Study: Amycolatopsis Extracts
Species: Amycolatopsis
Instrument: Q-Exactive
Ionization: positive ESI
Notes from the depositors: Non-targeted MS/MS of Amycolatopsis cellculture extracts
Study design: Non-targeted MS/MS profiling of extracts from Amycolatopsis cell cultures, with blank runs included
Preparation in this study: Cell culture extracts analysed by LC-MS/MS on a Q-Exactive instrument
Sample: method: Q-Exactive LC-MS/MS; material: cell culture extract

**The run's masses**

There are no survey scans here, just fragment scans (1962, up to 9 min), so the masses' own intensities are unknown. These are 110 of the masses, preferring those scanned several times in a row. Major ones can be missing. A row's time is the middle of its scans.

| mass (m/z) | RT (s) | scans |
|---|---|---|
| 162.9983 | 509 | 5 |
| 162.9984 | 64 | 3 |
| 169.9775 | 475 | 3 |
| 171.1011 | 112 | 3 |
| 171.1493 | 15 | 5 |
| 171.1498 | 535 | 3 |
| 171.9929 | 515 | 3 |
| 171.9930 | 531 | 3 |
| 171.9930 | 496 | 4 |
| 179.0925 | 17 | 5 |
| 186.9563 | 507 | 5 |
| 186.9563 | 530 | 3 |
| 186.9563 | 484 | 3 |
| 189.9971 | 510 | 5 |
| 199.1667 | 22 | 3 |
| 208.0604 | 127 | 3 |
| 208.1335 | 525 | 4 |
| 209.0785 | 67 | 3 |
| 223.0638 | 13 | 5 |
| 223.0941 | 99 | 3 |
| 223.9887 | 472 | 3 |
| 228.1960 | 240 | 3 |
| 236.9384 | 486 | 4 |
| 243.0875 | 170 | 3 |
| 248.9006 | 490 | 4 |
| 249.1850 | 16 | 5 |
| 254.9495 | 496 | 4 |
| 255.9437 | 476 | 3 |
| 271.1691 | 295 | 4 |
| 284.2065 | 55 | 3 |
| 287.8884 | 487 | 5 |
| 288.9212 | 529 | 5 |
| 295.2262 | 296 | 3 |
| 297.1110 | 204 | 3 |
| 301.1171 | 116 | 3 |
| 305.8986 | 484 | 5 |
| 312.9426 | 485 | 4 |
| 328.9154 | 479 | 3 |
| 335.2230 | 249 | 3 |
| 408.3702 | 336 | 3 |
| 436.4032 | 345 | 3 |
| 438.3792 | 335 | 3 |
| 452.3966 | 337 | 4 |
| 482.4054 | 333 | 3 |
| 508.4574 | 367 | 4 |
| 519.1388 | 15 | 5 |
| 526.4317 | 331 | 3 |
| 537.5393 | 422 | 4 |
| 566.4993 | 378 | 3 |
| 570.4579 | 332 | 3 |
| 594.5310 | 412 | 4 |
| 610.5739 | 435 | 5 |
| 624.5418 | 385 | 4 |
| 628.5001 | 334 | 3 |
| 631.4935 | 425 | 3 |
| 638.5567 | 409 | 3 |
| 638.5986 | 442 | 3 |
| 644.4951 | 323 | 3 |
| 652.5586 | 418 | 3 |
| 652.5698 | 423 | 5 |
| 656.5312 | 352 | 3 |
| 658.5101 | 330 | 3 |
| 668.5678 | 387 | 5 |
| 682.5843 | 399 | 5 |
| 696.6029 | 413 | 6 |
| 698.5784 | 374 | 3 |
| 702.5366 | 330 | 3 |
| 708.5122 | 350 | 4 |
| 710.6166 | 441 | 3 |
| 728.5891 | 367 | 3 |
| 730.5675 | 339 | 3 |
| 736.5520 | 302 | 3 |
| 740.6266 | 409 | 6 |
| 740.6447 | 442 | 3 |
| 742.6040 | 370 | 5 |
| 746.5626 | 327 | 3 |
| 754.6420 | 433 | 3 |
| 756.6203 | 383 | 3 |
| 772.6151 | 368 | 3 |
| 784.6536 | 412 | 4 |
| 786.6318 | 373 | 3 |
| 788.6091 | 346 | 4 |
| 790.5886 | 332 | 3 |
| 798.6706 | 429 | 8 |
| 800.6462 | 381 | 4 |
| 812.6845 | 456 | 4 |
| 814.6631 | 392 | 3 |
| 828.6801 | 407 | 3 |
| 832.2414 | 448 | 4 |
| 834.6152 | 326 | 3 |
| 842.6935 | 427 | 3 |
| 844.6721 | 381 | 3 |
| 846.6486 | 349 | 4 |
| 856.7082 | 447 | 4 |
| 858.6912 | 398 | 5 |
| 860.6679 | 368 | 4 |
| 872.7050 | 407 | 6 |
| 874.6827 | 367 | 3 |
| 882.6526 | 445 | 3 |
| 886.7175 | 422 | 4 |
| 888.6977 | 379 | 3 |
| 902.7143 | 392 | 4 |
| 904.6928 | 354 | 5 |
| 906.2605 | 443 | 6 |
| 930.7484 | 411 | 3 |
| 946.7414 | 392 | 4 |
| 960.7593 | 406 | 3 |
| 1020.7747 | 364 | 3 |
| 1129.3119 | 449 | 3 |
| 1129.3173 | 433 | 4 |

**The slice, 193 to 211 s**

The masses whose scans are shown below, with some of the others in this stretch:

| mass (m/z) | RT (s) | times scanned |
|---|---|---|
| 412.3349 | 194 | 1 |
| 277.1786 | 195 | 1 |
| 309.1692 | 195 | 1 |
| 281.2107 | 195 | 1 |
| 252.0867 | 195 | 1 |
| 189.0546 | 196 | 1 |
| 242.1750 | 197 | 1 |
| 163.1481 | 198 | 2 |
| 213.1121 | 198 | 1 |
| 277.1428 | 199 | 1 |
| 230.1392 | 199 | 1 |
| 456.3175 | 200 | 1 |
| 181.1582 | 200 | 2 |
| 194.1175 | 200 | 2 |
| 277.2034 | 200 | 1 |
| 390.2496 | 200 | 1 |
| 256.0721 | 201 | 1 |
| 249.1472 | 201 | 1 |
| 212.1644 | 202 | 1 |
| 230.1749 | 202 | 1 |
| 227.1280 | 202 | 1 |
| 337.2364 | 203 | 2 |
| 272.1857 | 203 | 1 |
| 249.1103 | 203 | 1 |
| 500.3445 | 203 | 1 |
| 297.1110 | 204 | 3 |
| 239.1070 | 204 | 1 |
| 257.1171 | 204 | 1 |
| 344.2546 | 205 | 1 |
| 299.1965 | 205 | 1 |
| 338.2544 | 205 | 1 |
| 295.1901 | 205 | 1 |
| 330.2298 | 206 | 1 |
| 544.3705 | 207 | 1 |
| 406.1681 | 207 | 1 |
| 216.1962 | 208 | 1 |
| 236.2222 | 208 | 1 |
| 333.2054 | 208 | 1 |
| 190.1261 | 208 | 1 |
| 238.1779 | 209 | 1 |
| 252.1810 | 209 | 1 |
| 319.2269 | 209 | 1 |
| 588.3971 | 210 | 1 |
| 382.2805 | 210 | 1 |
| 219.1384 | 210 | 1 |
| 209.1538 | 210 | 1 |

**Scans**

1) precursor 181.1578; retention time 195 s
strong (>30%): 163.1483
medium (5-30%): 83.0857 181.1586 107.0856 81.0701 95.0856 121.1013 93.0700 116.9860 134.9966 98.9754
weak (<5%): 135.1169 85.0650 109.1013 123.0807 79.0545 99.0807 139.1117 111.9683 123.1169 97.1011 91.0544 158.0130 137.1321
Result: Ion formula C12H21O+; adduct and structure open.
Assigned peaks: 181.1586 C12H21O+ precursor; 163.1483 C12H19+ (H2O lost); 135.1169 C10H15+ (C2H6O lost); 121.1013 C9H13+ (C3H8O lost); 107.0856 C8H11+ (C4H10O lost); 95.0856 C7H11+ (C5H10O lost); 93.0700 C7H9+ (C5H12O lost); 83.0857 C6H11+ (C6H10O lost); 81.0701 C6H9+ (C6H12O lost)

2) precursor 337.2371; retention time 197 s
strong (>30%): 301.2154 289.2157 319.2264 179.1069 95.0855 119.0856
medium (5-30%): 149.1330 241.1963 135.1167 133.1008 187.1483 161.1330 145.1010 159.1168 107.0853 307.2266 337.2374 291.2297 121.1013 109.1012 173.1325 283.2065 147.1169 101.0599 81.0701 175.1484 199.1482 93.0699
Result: Ion formula C20H33O4+; adduct and structure open.
Assigned peaks: 337.2374 C20H33O4+ precursor; 319.2264 C20H31O3+ (H2O lost); 307.2266 C19H31O3+ (CH2O lost); 301.2154 C20H29O2+ (2 H2O lost); 289.2157 C19H29O2+ (CH4O2 lost); 283.2065 C20H27O+ (3 H2O lost); 241.1963 C18H25+; 187.1483 C14H19+ (C6H14O4 lost); 179.1069 C11H15O2+ (C9H18O2 lost); 175.1484 C13H19+ (C7H14O4 lost); 173.1325 C13H17+ (C7H16O4 lost); 161.1330 C12H17+ (C8H16O4 lost); 159.1168 C12H15+ (C8H18O4 lost); 149.1330 C11H17+ (C9H16O4 lost); 147.1169 C11H15+ (C9H18O4 lost); 145.1010 C11H13+ (C9H20O4 lost); 135.1167 C10H15+; 133.1008 C10H13+; 121.1013 C9H13+; 119.0856 C9H11+; 109.1012 C8H13+; 107.0853 C8H11+; 101.0599 C5H9O2+; 95.0855 C7H11+; 93.0699 C7H9+; 81.0701 C6H9+

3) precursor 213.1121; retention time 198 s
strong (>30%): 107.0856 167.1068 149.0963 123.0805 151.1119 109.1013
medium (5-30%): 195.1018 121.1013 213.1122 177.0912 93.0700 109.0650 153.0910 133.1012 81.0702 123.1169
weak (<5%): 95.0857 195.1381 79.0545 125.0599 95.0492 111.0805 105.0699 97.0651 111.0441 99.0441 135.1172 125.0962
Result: Ion formula C11H17O4+; adduct and structure open.
Assigned peaks: 213.1122 C11H17O4+ precursor; 195.1018 C11H15O3+ (H2O lost); 177.0912 C11H13O2+ (2 H2O lost); 167.1068 C10H15O2+ (CH2O2 lost); 153.0910 C9H13O2+ (C2H4O2 lost); 151.1119 C10H15O+ (CH2O3 lost); 149.0963 C10H13O+ (CH2O2 + H2O lost); 133.1012 C10H13+ (CH4O4 lost); 123.1169 C9H15+ (C2H2O4 lost); 123.0805 C8H11O+ (C3H6O3 lost); 121.1013 C9H13+ (C2H4O4 lost); 109.1013 C8H13+ (C3H4O4 lost); 109.0650 C7H9O+ (C4H8O3 lost); 107.0856 C8H11+ (C3H6O4 lost); 95.0857 C7H11+ (C4H6O4 lost); 93.0700 C7H9+ (C4H8O4 lost); 81.0702 C6H9+ (C5H8O4 lost); 79.0545 C6H7+ (C5H10O4 lost)

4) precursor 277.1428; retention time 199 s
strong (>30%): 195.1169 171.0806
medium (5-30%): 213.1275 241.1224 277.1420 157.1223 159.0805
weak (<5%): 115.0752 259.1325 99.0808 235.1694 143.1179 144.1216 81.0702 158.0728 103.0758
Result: Likely formula C16H20O4 ([M+H]+, ion C16H21O4+).
Assigned peaks: 277.1420 C16H21O4+ precursor; 241.1224 C16H17O2+ (2 H2O lost); 213.1275 C15H17O+ (CH2O2 + H2O lost); 195.1169 C15H15+; 171.0806 C12H11O+ (C4H10O3 lost); 159.0805 C11H11O+ (C5H10O3 lost); 157.1223 C9H17O2+ (C7H4O2 lost)
Ranked candidates for C16H20O4 [M+H]+: O=C(O)Cc1ccccc1CC1C2CCC(O2)C1CO 6%; CC(C(=O)O)c1ccc(C=C2C(O)CCCC2O)cc1 (in silico) 5%; CC1CCC2(c3ccccc3CC2C(=O)O)C(O)C1O 5%; something else 84%

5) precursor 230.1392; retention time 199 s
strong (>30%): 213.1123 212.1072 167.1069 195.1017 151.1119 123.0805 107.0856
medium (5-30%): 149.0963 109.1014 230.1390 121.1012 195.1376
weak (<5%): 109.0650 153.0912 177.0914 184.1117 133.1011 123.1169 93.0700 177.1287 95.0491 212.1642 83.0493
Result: Likely formula C11H16O4 ([M+NH4]+, ion C11H20NO4+).
Assigned peaks: 230.1390 C11H20NO4+ precursor; 213.1123 C11H17O4+ (NH3 lost); 195.1017 C11H15O3+ (H2O + NH3 lost); 167.1069 C10H15O2+ (CH5NO2 lost); 151.1119 C10H15O+ (CH5NO3 lost); 149.0963 C10H13O+; 123.0805 C8H11O+ (C3H9NO3 lost); 121.1012 C9H13+ (C2H7NO4 lost); 109.1014 C8H13+ (C3H7NO4 lost); 109.0650 C7H9O+ (C4H11NO3 lost); 107.0856 C8H11+ (C3H9NO4 lost)

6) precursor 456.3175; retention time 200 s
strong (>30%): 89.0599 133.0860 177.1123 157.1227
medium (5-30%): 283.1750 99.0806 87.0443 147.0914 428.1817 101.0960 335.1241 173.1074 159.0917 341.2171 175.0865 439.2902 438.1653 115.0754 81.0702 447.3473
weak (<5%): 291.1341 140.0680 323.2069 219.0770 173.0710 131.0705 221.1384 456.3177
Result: Low-mass fragments fit 173.1074 C11H13N2+, 159.0917 C10H11N2+, 147.0914 C9H11N2+, 89.0599 C4H9O2+, 87.0443 C4H7O2+, 81.0702 C6H9+. Often a marker: 89.0599 (polyethylene glycol unit); isomers are possible. Candidate ion formulas, none certain: C22H42N5O5+, score 0.25. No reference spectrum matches.

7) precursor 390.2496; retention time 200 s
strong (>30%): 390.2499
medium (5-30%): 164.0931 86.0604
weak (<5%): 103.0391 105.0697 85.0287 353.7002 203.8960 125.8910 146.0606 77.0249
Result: Low-mass fragments fit 105.0697 C8H9+, 103.0391 C4H7O3+, 86.0604 C4H8NO+, 85.0287 C4H5O2+. Formula: undetermined. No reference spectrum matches.

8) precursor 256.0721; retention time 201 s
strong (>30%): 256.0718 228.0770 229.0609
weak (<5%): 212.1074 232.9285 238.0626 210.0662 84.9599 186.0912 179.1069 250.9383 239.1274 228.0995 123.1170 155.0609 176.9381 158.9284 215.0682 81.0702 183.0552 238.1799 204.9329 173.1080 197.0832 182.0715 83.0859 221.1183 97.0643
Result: Likely formula C13H9N3O3 ([M+H]+, ion C13H10N3O3+).
Assigned peaks: 256.0718 C13H10N3O3+ precursor; 238.0626 C13H8N3O2+ (H2O lost); 229.0609 C12H9N2O3+ (HCN lost); 228.0770 C12H10N3O2+ (CO lost); 210.0662 C12H8N3O+ (CH2O2 lost)
Ranked candidates for C13H9N3O3 [M+H]+: 1-carbamoyl-9H-pyrido[3,4-b]indole-3-carboxylic acid, NC(=O)c1nc(C(=O)O)cc2c1[nH]c1ccccc12 48%; something else 52%

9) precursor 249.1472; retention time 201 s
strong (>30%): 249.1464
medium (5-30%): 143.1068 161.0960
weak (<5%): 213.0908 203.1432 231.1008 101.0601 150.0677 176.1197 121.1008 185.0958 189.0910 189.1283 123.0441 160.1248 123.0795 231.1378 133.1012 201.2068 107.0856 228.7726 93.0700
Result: [M+Na]+ of C13H22O3; a weak lead is Methyl dihydrojasmonate, CCCCCC1C(=O)CCC1CC(=O)OC or something close to it. This scan alone may not settle the call.
Assigned peaks: 249.1464 C13H22NaO3+ precursor; 189.1283 C13H17O+; 161.0960 C11H13O+; 143.1068 C8H15O2+ (C5H7NaO lost); 133.1012 C10H13+; 123.0795 C8H11O+ (C5H11NaO2 lost); 123.0441 C7H7O2+; 121.1008 C9H13+ (C4H9NaO3 lost); 107.0856 C8H11+ (C5H11NaO3 lost); 101.0601 C5H9O2+ (C8H13NaO lost); 93.0700 C7H9+ (C6H13NaO3 lost)
Ranked candidates for C13H22O3 [M+Na]+: Methyl dihydrojasmonate, CCCCCC1C(=O)CCC1CC(=O)OC 19%; something else 81%

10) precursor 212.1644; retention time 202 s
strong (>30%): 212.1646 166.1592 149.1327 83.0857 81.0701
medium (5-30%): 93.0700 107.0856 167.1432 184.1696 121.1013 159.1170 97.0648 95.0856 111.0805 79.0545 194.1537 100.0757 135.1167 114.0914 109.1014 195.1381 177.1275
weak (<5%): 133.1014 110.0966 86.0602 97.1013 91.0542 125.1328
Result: Ion formula C12H22NO2+; adduct and structure open.
Assigned peaks: 212.1646 C12H22NO2+ precursor; 195.1381 C12H19O2+ (NH3 lost); 194.1537 C12H20NO+ (H2O lost); 184.1696 C11H22NO+ (CO lost); 177.1275 C12H17O+ (H2O + NH3 lost); 167.1432 C11H19O+ (CH3NO lost); 166.1592 C11H20N+ (CH2O2 lost); 159.1170 C12H15+ (2 H2O + NH3 lost); 149.1327 C11H17+ (CH5NO2 lost); 135.1167 C10H15+ (C2H7NO2 lost); 133.1014 C10H13+; 125.1328 C9H17+ (C3H5NO2 lost); 121.1013 C9H13+ (C3H9NO2 lost); 114.0914 C6H12NO+ (C6H10O lost); 111.0805 C7H11O+ (C5H11NO lost); 110.0966 C7H12N+ (C5H10O2 lost); 109.1014 C8H13+ (C4H9NO2 lost); 107.0856 C8H11+ (C4H11NO2 lost); 100.0757 C5H10NO+ (C7H12O lost); 97.1013 C7H13+ (C5H9NO2 lost); 97.0648 C6H9O+ (C6H13NO lost); 95.0856 C7H11+ (C5H11NO2 lost); 93.0700 C7H9+ (C5H13NO2 lost); 91.0542 C7H7+; 86.0602 C4H8NO+ (C8H14O lost); 83.0857 C6H11+ (C6H11NO2 lost); 81.0701 C6H9+ (C6H13NO2 lost); 79.0545 C6H7+ (C6H15NO2 lost)

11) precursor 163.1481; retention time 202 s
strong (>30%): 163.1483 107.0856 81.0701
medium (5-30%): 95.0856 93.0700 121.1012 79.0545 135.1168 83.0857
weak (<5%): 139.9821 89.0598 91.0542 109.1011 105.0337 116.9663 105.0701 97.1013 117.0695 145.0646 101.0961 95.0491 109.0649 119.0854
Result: Ion formula C12H19+; adduct and structure open.
Assigned peaks: 163.1483 C12H19+ precursor; 135.1168 C10H15+ (C2H4 lost); 121.1012 C9H13+ (C3H6 lost); 107.0856 C8H11+ (C4H8 lost); 95.0856 C7H11+ (C5H8 lost); 93.0700 C7H9+ (C5H10 lost); 91.0542 C7H7+ (C5H12 lost); 83.0857 C6H11+ (C6H8 lost); 81.0701 C6H9+ (C6H10 lost); 79.0545 C6H7+ (C6H12 lost)

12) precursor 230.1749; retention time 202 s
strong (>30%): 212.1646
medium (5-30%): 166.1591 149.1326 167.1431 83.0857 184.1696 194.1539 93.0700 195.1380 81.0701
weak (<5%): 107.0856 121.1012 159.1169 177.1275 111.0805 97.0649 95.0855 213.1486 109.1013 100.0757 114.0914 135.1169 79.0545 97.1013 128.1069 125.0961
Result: Ion formula C12H24NO3+; adduct and structure open. Likely class: Fatty Acyls.
Assigned peaks: 212.1646 C12H22NO2+ (H2O lost); 195.1380 C12H19O2+ (H2O + NH3 lost); 194.1539 C12H20NO+ (2 H2O lost); 184.1696 C11H22NO+ (CH2O2 lost); 167.1431 C11H19O+ (CH5NO2 lost); 166.1591 C11H20N+ (CH2O2 + H2O lost); 149.1326 C11H17+; 107.0856 C8H11+; 93.0700 C7H9+; 83.0857 C6H11+ (C6H13NO3 lost); 81.0701 C6H9+ (C6H15NO3 lost)

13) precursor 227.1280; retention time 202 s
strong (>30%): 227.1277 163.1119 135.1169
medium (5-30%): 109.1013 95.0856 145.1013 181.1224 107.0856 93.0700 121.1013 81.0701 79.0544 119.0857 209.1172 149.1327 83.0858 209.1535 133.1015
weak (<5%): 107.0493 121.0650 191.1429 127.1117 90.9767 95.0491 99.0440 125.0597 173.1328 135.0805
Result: Ion formula C12H19O4+; adduct and structure open.
Assigned peaks: 227.1277 C12H19O4+ precursor; 209.1172 C12H17O3+ (H2O lost); 181.1224 C11H17O2+ (CH2O2 lost); 163.1119 C11H15O+ (CH2O2 + H2O lost); 149.1327 C11H17+ (CH2O4 lost); 145.1013 C11H13+; 135.1169 C10H15+ (C2H4O4 lost); 133.1015 C10H13+ (C2H6O4 lost); 127.1117 C8H15O+ (C4H4O3 lost); 121.1013 C9H13+ (C3H6O4 lost); 121.0650 C8H9O+ (C4H10O3 lost); 119.0857 C9H11+ (C3H8O4 lost); 109.1013 C8H13+ (C4H6O4 lost); 107.0856 C8H11+ (C4H8O4 lost); 107.0493 C7H7O+ (C5H12O3 lost); 95.0856 C7H11+ (C5H8O4 lost); 95.0491 C6H7O+ (C6H12O3 lost); 93.0700 C7H9+ (C5H10O4 lost); 83.0858 C6H11+ (C6H8O4 lost); 81.0701 C6H9+ (C6H10O4 lost); 79.0544 C6H7+ (C6H12O4 lost)

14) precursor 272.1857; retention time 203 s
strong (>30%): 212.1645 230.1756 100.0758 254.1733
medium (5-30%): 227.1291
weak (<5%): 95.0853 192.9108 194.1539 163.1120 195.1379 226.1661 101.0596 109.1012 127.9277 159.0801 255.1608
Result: Likely formula C14H25NO4 ([M+H]+, ion C14H26NO4+).
Assigned peaks: 230.1756 C12H24NO3+ (C2H2O lost); 227.1291 C12H19O4+ (C2H7N lost); 212.1645 C12H22NO2+ (C2H4O2 lost); 194.1539 C12H20NO+ (C2H6O3 lost); 100.0758 C5H10NO+ (C9H16O3 lost); 95.0853 C7H11+ (C7H15NO4 lost)

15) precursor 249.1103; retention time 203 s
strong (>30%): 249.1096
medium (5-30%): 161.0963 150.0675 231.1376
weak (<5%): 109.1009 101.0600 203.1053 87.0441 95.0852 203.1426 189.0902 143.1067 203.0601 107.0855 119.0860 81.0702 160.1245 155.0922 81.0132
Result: Ion formula probably C12H18NaO4+.
Assigned peaks: 249.1096 C12H18NaO4+ precursor; 203.1053 C11H16NaO2+ (CH2O2 lost); 189.0902 C12H13O2+; 161.0963 C11H13O+; 150.0675 C9H10O2+•; 143.1067 C8H15O2+ (C4H3NaO2 lost); 119.0860 C9H11+ (C3H7NaO4 lost); 109.1009 C8H13+ (C4H5NaO4 lost); 107.0855 C8H11+ (C4H7NaO4 lost); 101.0600 C5H9O2+ (C7H9NaO2 lost); 95.0852 C7H11+ (C5H7NaO4 lost); 87.0441 C4H7O2+ (C8H11NaO2 lost); 81.0702 C6H9+ (C6H9NaO4 lost)

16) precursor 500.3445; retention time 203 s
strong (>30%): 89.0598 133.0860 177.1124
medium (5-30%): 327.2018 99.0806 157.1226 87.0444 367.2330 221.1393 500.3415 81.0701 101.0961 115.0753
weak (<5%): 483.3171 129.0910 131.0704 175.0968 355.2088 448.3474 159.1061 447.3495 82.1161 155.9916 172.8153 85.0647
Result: Ion formula probably C23H50NO10+.
Assigned peaks: 500.3415 C23H50NO10+ precursor; 483.3171 C23H47O10+ (NH3 lost); 367.2330 C17H35O8+ (C6H15NO2 lost); 327.2018 C14H31O8+ (C9H19NO2 lost); 221.1393 C10H21O5+; 177.1124 C8H17O4+; 157.1226 C9H17O2+; 133.0860 C6H13O3+; 129.0910 C7H13O2+; 115.0753 C6H11O2+; 101.0961 C6H13O+; 99.0806 C6H11O+; 89.0598 C4H9O2+; 87.0444 C4H7O2+; 81.0701 C6H9+

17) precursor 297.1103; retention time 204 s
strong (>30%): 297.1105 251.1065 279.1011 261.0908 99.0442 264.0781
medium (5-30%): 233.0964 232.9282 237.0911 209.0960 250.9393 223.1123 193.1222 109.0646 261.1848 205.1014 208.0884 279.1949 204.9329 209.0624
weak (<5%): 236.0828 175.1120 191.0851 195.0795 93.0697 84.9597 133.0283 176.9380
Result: Likely formula C18H16O4 ([M+H]+, ion C18H17O4+).
Assigned peaks: 297.1105 C18H17O4+ precursor; 279.1011 C18H15O3+ (H2O lost); 264.0781 C17H12O3+•; 261.0908 C18H13O2+ (2 H2O lost); 251.1065 C17H15O2+ (CH2O2 lost); 237.0911 C16H13O2+ (C2H4O2 lost); 233.0964 C17H13O+ (CH2O2 + H2O lost); 223.1123 C16H15O+ (C2H2O3 lost); 209.0960 C15H13O+ (C3H4O3 lost); 205.1014 C16H13+ (C2H4O4 lost); 195.0795 C14H11O+ (C4H6O3 lost); 191.0851 C15H11+ (C3H6O4 lost); 109.0646 C7H9O+ (C11H8O3 lost); 99.0442 C5H7O2+ (C13H10O2 lost)
Ranked candidates for C18H16O4 [M+H]+: Cc1coc2c1C(=O)C(=O)c1c-2ccc2c1CCCC2(C)O 18%; something else 82%

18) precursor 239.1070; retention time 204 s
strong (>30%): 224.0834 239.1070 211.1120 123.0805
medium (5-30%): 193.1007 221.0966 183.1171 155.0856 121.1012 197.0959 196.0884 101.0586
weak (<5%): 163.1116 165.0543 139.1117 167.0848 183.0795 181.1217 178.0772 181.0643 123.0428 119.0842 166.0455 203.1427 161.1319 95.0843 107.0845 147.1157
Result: Ion formula C16H15O2+; adduct and structure open.
Assigned peaks: 239.1070 C16H15O2+ precursor; 224.0834 C15H12O2+•; 221.0966 C16H13O+ (H2O lost); 211.1120 C15H15O+ (CO lost); 197.0959 C14H13O+ (C2H2O lost); 193.1007 C15H13+ (CH2O2 lost); 183.1171 C14H15+ (C2O2 lost); 155.0856 C12H11+ (C4H4O2 lost); 123.0805 C8H11O+ (C8H4O lost)

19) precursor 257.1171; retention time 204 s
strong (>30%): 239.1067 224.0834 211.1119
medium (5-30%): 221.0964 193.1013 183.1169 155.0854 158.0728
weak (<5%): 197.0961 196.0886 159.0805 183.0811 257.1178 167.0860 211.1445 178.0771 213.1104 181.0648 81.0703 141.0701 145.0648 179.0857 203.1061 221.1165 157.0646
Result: Likely formula C16H16O3 ([M+H]+, ion C16H17O3+).
Assigned peaks: 257.1178 C16H17O3+ precursor; 239.1067 C16H15O2+ (H2O lost); 224.0834 C15H12O2+•; 221.0964 C16H13O+ (2 H2O lost); 211.1119 C15H15O+ (CH2O2 lost); 197.0961 C14H13O+ (C2H4O2 lost); 193.1013 C15H13+ (CH2O2 + H2O lost); 183.1169 C14H15+ (C2H2O3 lost); 155.0854 C12H11+ (C4H6O3 lost)

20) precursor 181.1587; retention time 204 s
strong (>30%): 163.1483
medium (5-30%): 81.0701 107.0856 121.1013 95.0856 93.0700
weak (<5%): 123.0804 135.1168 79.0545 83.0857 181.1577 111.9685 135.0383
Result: Ion formula C12H21O+; adduct and structure open.
Assigned peaks: 181.1577 C12H21O+ precursor; 163.1483 C12H19+ (H2O lost); 123.0804 C8H11O+ (C4H10 lost); 121.1013 C9H13+ (C3H8O lost); 107.0856 C8H11+ (C4H10O lost); 95.0856 C7H11+ (C5H10O lost); 93.0700 C7H9+ (C5H12O lost); 81.0701 C6H9+ (C6H12O lost)

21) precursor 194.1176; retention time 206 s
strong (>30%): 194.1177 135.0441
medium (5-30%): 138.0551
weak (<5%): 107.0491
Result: Likely formula C11H15NO2 ([M+H]+, ion C11H16NO2+).
Assigned peaks: 194.1177 C11H16NO2+ precursor; 138.0551 C7H8NO2+ (C4H8 lost); 135.0441 C8H7O2+ (C3H9N lost); 107.0491 C7H7O+ (C4H9NO lost)
Ranked candidates for C11H15NO2 [M+H]+: Isobutamben, CC(C)COC(=O)c1ccc(N)cc1 30%; something else 70%

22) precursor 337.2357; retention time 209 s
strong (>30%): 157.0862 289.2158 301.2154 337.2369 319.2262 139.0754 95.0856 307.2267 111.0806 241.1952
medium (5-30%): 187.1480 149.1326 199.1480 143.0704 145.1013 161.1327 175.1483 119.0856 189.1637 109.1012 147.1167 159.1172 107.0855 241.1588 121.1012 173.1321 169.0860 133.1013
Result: Ion formula probably C20H33O4+.
Assigned peaks: 337.2369 C20H33O4+ precursor; 319.2262 C20H31O3+ (H2O lost); 307.2267 C19H31O3+ (CH2O lost); 301.2154 C20H29O2+ (2 H2O lost); 289.2158 C19H29O2+ (CH4O2 lost); 241.1952 C18H25+; 241.1588 C17H21O+; 189.1637 C14H21+ (C6H12O4 lost); 187.1480 C14H19+ (C6H14O4 lost); 175.1483 C13H19+ (C7H14O4 lost); 173.1321 C13H17+ (C7H16O4 lost); 169.0860 C9H13O3+ (C11H20O lost); 161.1327 C12H17+ (C8H16O4 lost); 159.1172 C12H15+ (C8H18O4 lost); 157.0862 C8H13O3+ (C12H20O lost); 149.1326 C11H17+ (C9H16O4 lost); 147.1167 C11H15+ (C9H18O4 lost); 145.1013 C11H13+ (C9H20O4 lost); 143.0704 C7H11O3+ (C13H22O lost); 139.0754 C8H11O2+ (C12H22O2 lost); 133.1013 C10H13+; 121.1012 C9H13+; 119.0856 C9H11+; 111.0806 C7H11O+; 109.1012 C8H13+; 107.0855 C8H11+; 95.0856 C7H11+

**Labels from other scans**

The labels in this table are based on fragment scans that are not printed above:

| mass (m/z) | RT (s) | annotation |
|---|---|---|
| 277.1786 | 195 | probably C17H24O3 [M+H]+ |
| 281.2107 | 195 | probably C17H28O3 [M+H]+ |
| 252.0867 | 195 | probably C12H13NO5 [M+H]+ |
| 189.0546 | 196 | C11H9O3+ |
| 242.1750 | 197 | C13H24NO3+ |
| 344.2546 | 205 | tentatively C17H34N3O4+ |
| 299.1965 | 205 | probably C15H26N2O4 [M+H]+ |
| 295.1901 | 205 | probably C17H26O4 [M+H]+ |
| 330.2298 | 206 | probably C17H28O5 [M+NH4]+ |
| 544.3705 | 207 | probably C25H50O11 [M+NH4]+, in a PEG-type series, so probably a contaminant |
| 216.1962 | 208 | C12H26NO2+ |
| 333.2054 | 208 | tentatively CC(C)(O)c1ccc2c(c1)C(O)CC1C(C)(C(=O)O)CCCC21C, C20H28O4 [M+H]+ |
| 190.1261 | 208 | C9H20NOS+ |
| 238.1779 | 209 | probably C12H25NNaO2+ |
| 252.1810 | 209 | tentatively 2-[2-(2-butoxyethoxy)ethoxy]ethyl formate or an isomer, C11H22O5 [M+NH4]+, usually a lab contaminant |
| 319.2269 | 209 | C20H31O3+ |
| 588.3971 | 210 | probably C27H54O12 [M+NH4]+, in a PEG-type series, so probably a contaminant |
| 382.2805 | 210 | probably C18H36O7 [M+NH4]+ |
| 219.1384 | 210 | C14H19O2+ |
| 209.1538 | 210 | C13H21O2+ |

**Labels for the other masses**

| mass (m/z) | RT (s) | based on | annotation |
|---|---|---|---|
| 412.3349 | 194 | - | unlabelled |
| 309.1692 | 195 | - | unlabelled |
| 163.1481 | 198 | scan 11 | C12H19+ |
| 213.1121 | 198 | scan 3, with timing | probably [M+H]+ of the molecule that gives 230.1392 (C11H16O4) |
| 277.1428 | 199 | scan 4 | probably C16H20O4 [M+H]+ |
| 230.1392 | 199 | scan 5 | probably C11H16O4 [M+NH4]+ |
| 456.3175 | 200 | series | probably a PEG-type polymer or detergent, one of a series 44.026 Da apart in neutral mass |
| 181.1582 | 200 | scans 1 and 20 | C12H21O+ |
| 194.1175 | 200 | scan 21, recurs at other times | probably C11H15NO2 [M+H]+ (perhaps background, or a peak's tail) |
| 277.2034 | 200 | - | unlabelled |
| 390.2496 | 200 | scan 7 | unlabelled |
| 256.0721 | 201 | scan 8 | probably C13H9N3O3 [M+H]+ |
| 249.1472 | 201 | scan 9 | tentatively Methyl dihydrojasmonate or an isomer, C13H22O3 [M+Na]+ |
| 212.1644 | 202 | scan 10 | C12H22NO2+ |
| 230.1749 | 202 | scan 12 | C12H24NO3+ |
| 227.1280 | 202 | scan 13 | C12H19O4+ |
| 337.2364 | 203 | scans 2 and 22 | C20H33O4+ |
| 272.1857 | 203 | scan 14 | probably C14H25NO4 [M+H]+ |
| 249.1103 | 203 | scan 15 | tentatively C12H18NaO4+ |
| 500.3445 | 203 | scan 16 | tentatively C23H50NO10+, in a PEG-type series, so probably a contaminant |
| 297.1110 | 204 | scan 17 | probably C18H16O4 [M+H]+ |
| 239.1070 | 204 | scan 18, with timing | probably [M+H-H2O]+ of the molecule that gives 257.1171 (C16H16O3) |
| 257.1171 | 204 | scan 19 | probably C16H16O3 [M+H]+ |
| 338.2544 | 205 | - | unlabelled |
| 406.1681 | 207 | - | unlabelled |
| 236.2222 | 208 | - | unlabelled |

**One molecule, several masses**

- At 199 s, 2 masses probably come from one molecule, C11H16O4: 230.1392 [M+NH4]+ and 213.1121 [M+H]+.
- At 204 s, 2 masses probably come from one molecule, C16H16O3: 257.1171 [M+H]+ and 239.1070 [M+H-H2O]+.